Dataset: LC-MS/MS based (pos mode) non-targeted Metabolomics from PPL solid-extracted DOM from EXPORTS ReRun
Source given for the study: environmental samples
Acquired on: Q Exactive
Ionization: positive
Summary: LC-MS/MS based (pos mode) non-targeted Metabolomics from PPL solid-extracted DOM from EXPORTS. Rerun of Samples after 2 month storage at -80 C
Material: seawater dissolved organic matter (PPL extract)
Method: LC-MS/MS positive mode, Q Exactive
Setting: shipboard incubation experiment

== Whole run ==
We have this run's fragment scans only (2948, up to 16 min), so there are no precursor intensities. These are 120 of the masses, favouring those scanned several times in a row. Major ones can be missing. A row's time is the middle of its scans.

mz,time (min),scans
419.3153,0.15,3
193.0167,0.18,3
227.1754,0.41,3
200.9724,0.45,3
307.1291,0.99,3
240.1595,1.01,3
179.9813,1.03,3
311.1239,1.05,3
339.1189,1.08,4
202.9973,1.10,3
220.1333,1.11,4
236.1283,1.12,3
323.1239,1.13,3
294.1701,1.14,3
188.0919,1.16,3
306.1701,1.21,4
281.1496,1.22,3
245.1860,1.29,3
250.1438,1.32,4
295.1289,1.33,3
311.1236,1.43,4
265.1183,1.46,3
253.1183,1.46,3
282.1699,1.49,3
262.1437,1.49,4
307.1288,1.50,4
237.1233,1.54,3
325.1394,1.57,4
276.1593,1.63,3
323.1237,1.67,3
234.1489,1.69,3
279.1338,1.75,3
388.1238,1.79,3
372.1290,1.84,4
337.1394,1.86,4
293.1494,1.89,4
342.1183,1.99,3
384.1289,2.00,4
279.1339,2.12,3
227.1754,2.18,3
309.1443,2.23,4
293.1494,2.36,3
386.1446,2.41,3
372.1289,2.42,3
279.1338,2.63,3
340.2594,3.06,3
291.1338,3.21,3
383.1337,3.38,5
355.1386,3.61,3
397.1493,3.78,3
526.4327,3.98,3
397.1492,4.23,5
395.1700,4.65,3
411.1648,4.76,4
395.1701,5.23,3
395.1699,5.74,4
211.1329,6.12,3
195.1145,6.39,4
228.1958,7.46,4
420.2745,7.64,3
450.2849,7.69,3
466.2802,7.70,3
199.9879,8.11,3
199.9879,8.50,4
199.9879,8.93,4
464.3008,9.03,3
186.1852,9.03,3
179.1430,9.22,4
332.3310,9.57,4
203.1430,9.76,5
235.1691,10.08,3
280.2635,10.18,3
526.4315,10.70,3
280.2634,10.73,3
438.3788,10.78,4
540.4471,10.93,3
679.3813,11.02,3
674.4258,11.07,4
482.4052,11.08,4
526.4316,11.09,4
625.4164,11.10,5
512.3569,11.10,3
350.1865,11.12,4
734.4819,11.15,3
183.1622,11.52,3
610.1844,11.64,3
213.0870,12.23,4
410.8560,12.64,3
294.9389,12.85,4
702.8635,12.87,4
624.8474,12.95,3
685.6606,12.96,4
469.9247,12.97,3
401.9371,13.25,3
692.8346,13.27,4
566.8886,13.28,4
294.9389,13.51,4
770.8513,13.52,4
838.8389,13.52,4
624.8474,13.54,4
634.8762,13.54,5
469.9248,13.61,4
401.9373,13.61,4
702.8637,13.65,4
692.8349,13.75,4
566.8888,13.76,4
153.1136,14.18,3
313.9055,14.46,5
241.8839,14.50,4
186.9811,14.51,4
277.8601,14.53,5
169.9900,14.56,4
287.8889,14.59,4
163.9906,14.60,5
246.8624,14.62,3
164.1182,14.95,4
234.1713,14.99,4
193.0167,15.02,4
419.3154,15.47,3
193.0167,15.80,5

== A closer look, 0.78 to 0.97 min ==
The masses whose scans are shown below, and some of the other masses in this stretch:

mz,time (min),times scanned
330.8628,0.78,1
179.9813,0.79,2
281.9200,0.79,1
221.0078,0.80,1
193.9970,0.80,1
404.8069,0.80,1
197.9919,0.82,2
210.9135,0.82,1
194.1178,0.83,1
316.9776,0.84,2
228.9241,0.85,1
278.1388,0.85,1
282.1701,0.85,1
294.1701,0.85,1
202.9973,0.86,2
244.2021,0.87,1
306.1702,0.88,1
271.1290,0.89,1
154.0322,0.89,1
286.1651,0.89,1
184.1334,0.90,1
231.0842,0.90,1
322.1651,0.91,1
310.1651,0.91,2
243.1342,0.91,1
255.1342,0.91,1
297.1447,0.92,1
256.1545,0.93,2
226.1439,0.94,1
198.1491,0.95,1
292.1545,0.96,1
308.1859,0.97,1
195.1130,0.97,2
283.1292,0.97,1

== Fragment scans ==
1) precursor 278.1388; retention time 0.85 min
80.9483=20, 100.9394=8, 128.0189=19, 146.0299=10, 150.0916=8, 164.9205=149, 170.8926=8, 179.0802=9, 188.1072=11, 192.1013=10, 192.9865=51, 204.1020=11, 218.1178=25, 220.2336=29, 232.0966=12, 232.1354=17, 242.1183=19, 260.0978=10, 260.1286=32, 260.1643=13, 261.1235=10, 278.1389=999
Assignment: Ion formula probably C15H20NO4+.

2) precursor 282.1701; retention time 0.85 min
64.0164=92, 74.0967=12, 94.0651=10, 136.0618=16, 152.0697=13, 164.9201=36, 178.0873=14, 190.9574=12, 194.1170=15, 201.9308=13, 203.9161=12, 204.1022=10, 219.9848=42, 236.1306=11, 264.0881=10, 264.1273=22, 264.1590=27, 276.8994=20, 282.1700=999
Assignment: Likely formula C15H23NO4 ([M+H]+, ion C15H24NO4+).

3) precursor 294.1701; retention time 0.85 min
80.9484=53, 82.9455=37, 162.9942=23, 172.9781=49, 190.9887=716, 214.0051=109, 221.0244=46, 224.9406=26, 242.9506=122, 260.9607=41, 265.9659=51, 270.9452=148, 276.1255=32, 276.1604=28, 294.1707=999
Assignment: Ion formula probably C16H24NO4+. The call may need more than this one scan.

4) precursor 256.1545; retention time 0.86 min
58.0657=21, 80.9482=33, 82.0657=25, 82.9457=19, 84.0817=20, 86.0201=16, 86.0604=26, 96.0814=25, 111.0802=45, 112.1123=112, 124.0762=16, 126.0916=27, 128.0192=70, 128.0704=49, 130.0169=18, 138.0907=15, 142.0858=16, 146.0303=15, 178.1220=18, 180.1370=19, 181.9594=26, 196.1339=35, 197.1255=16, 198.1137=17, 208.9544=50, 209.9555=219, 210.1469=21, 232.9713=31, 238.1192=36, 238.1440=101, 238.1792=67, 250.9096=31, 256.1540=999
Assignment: Ion formula probably C13H22NO4+.

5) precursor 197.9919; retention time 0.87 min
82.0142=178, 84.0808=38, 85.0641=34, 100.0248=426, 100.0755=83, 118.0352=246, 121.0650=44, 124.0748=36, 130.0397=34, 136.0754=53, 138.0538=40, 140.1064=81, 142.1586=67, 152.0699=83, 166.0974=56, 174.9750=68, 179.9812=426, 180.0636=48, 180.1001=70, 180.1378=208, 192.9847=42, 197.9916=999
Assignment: Mass differences fit H2O to 179.9812, SO3 to 118.0352. No confident formula. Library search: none.

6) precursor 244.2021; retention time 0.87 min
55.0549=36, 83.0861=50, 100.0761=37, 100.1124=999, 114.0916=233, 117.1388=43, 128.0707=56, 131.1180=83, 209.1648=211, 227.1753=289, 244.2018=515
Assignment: [M+H]+ of C12H25N3O2; best candidate, uncertain: N'-(6-aminohexyl)hexanediamide, NCCCCCCNC(=O)CCCCC(N)=O. Estimated probability 0.52.
Candidates for C12H25N3O2 [M+H]+, with the chance of each: N'-(6-aminohexyl)hexanediamide, NCCCCCCNC(=O)CCCCC(N)=O: 52%; none of these: 48%
Annotated peaks: 83.0861 C6H11+; 100.1124 C6H14N+; 114.0916 C6H12NO+; 117.1388 C6H17N2+; 128.0707 C6H10NO2+; 131.1180 C6H15N2O+; 209.1648 C12H21N2O+ loss of H2O + NH3; 227.1753 C12H23N2O2+ loss of NH3; 244.2018 C12H26N3O2+ (precursor)

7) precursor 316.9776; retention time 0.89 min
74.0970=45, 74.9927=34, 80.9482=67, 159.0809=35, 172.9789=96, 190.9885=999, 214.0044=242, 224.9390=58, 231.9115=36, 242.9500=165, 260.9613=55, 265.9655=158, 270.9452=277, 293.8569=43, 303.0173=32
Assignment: Likely inorganic or metal-containing ion. Estimated probability 0.80.

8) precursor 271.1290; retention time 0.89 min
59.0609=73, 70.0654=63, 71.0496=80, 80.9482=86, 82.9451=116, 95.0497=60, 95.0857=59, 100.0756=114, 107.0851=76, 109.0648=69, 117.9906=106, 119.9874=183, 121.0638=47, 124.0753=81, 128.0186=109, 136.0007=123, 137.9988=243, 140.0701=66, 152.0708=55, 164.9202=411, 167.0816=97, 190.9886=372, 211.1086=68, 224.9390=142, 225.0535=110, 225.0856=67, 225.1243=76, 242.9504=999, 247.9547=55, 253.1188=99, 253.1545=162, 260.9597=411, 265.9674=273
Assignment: Small ions: 167.0816 C8H11N2O2+, 152.0708 C8H10NO2+, 109.0648 C7H9O+, 100.0756 C5H10NO+, 95.0857 C7H11+, 95.0497 C6H7O+, 71.0496 C4H7O+, 70.0654 C4H8N+, 59.0609 C2H7N2+. No confident formula. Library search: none.

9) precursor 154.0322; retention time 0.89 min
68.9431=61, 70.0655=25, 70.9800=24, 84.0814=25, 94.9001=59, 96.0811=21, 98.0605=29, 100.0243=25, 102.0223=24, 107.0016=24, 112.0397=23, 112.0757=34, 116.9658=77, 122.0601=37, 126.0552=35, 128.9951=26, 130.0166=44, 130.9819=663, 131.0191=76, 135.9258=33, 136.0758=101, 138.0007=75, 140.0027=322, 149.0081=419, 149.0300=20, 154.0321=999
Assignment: Small ions: 122.0601 C7H8NO+. No confident formula. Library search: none.

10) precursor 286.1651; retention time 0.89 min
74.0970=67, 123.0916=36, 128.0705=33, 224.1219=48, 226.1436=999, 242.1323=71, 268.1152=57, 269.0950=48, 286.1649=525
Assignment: Ion formula probably C14H24NO5+. This scan alone may not settle the call. Estimated probability 0.79.
Annotated peaks: 74.0970 C4H12N+; 226.1436 C12H20NO3+ loss of C2H4O2; 286.1649 C14H24NO5+ (precursor)

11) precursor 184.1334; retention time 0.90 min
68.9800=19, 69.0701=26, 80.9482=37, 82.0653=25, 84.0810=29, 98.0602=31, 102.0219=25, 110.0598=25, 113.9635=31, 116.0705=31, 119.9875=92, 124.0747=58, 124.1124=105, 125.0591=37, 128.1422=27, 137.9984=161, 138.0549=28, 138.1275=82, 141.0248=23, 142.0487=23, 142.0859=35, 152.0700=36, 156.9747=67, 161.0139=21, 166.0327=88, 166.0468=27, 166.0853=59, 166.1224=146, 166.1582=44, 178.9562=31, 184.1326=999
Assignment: The ion is C10H18NO2+.

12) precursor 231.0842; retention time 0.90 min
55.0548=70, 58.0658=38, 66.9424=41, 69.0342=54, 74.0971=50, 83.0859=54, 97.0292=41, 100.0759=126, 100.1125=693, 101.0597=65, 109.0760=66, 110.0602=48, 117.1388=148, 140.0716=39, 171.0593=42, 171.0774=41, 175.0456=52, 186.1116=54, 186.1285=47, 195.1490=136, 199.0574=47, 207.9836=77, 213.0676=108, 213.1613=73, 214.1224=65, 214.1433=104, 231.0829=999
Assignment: Small ions: 171.0774 C7H11N2O3+, 110.0602 C6H8NO+, 109.0760 C6H9N2+, 101.0597 C5H9O2+, 100.0759 C5H10NO+, 55.0548 C4H7+. No confident formula. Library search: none.

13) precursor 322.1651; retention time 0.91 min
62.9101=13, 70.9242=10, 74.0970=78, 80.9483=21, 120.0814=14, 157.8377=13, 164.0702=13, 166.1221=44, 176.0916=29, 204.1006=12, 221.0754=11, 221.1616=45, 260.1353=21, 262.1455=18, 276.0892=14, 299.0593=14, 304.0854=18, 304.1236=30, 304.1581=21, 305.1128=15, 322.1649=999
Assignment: Ion formula probably C17H24NO5+. This scan alone may not settle the call.

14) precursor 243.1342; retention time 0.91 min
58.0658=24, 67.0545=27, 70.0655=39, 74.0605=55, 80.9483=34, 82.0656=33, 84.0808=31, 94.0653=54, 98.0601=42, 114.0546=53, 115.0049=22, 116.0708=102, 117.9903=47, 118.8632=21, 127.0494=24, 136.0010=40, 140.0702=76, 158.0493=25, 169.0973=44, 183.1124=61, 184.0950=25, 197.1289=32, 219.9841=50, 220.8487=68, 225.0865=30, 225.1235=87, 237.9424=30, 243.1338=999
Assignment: The ion is C11H19N2O4+. Estimated probability 0.94.
Annotated peaks: 58.0658 C3H8N+; 67.0545 C5H7+; 70.0655 C4H8N+; 74.0605 C3H8NO+; 82.0656 C5H8N+; 84.0808 C5H10N+; 94.0653 C6H8N+; 98.0601 C5H8NO+; 114.0546 C5H8NO2+; 116.0708 C5H10NO2+; 140.0702 C7H10NO2+; 169.0973 C8H13N2O2+ loss of C3H6O2; 183.1124 C9H15N2O2+ loss of C2H4O2; 197.1289 C10H17N2O2+ loss of CH2O2; 225.1235 C11H17N2O3+ loss of H2O; 243.1338 C11H19N2O4+ (precursor)

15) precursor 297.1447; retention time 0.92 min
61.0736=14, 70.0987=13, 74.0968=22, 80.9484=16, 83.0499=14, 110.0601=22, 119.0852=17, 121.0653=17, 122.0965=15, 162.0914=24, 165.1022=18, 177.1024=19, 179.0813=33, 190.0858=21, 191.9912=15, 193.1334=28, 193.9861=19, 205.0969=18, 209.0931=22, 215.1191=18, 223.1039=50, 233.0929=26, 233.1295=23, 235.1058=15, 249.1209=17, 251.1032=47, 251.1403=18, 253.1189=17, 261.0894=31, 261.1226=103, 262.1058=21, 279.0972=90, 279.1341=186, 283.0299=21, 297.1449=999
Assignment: Ion formula probably C14H21N2O5+. Estimated probability 0.57.
Annotated peaks: 74.0968 C4H12N+; 83.0499 C5H7O+; 110.0601 C6H8NO+; 119.0852 C9H11+; 121.0653 C8H9O+; 122.0965 C8H12N+; 162.0914 C10H12NO+; 165.1022 C9H13N2O+; 177.1024 C10H13N2O+; 179.0813 C9H11N2O2+; 190.0858 C11H12NO2+; 193.1334 C11H17N2O+; 205.0969 C11H13N2O2+ loss of C3H8O3; 209.0931 C10H13N2O3+ loss of C4H8O2; 215.1191 C13H15N2O+; 233.0929 C12H13N2O3+; 233.1295 C13H17N2O2+ loss of CH2O2 + H2O; 251.1032 C12H15N2O4+ loss of C2H6O; 251.1403 C13H19N2O3+ loss of CH2O2; 253.1189 C12H17N2O4+ loss of C2H4O; 279.1341 C14H19N2O4+ loss of H2O; 297.1449 C14H21N2O5+ (precursor)

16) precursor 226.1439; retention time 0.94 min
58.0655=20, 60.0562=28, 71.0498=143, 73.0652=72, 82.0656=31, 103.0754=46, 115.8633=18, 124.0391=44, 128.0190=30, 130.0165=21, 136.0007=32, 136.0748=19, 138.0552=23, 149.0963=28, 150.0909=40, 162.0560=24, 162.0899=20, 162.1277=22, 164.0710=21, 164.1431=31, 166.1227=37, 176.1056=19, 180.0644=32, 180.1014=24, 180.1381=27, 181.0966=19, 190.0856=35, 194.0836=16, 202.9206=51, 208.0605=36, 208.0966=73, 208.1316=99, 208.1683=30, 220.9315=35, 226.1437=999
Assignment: Likely formula C12H19NO3 ([M+H]+, ion C12H20NO3+). Estimated probability 0.75.
Annotated peaks: 58.0655 C3H8N+; 71.0498 C4H7O+; 73.0652 C4H9O+; 82.0656 C5H8N+; 103.0754 C5H11O2+; 124.0391 C6H6NO2+; 138.0552 C7H8NO2+ loss of C5H12O; 149.0963 C10H13O+ loss of C2H7NO2; 150.0909 C9H12NO+ loss of C3H8O2; 162.1277 C11H16N+ loss of CH2O2 + H2O; 164.0710 C9H10NO2+; 164.1431 C11H18N+ loss of CH2O3; 166.1227 C10H16NO+ loss of C2H4O2; 180.1014 C10H14NO2+ loss of C2H6O; 180.1381 C11H18NO+ loss of CH2O2; 226.1437 C12H20NO3+ (precursor)

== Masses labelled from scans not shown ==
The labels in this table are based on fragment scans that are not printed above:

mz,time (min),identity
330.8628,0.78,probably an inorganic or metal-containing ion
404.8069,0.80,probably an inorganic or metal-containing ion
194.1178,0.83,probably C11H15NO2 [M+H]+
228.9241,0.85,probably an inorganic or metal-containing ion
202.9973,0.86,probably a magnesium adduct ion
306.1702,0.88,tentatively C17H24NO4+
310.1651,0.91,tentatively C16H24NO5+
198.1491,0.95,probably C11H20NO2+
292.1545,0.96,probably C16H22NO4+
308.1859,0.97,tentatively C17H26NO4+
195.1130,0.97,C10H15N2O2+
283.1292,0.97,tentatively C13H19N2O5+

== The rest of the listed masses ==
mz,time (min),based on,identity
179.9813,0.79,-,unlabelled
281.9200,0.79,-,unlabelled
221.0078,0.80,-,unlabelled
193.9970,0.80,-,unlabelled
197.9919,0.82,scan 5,unlabelled
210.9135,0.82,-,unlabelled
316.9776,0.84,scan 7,probably an inorganic or metal-containing ion
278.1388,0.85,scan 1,tentatively C15H20NO4+
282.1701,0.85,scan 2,probably C15H23NO4 [M+H]+
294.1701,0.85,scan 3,tentatively C16H24NO4+
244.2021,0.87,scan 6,"tentatively N'-(6-aminohexyl)hexanediamide, C12H25N3O2 [M+H]+, usually a lab contaminant"
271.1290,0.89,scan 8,unlabelled
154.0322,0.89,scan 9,unlabelled
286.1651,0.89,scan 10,tentatively C14H24NO5+
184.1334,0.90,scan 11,probably C10H18NO2+
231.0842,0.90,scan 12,unlabelled
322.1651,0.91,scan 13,tentatively C17H24NO5+
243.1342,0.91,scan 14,C11H19N2O4+
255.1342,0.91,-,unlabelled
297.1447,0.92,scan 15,tentatively C14H21N2O5+
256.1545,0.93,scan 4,tentatively C13H22NO4+
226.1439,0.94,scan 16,probably C12H19NO3 [M+H]+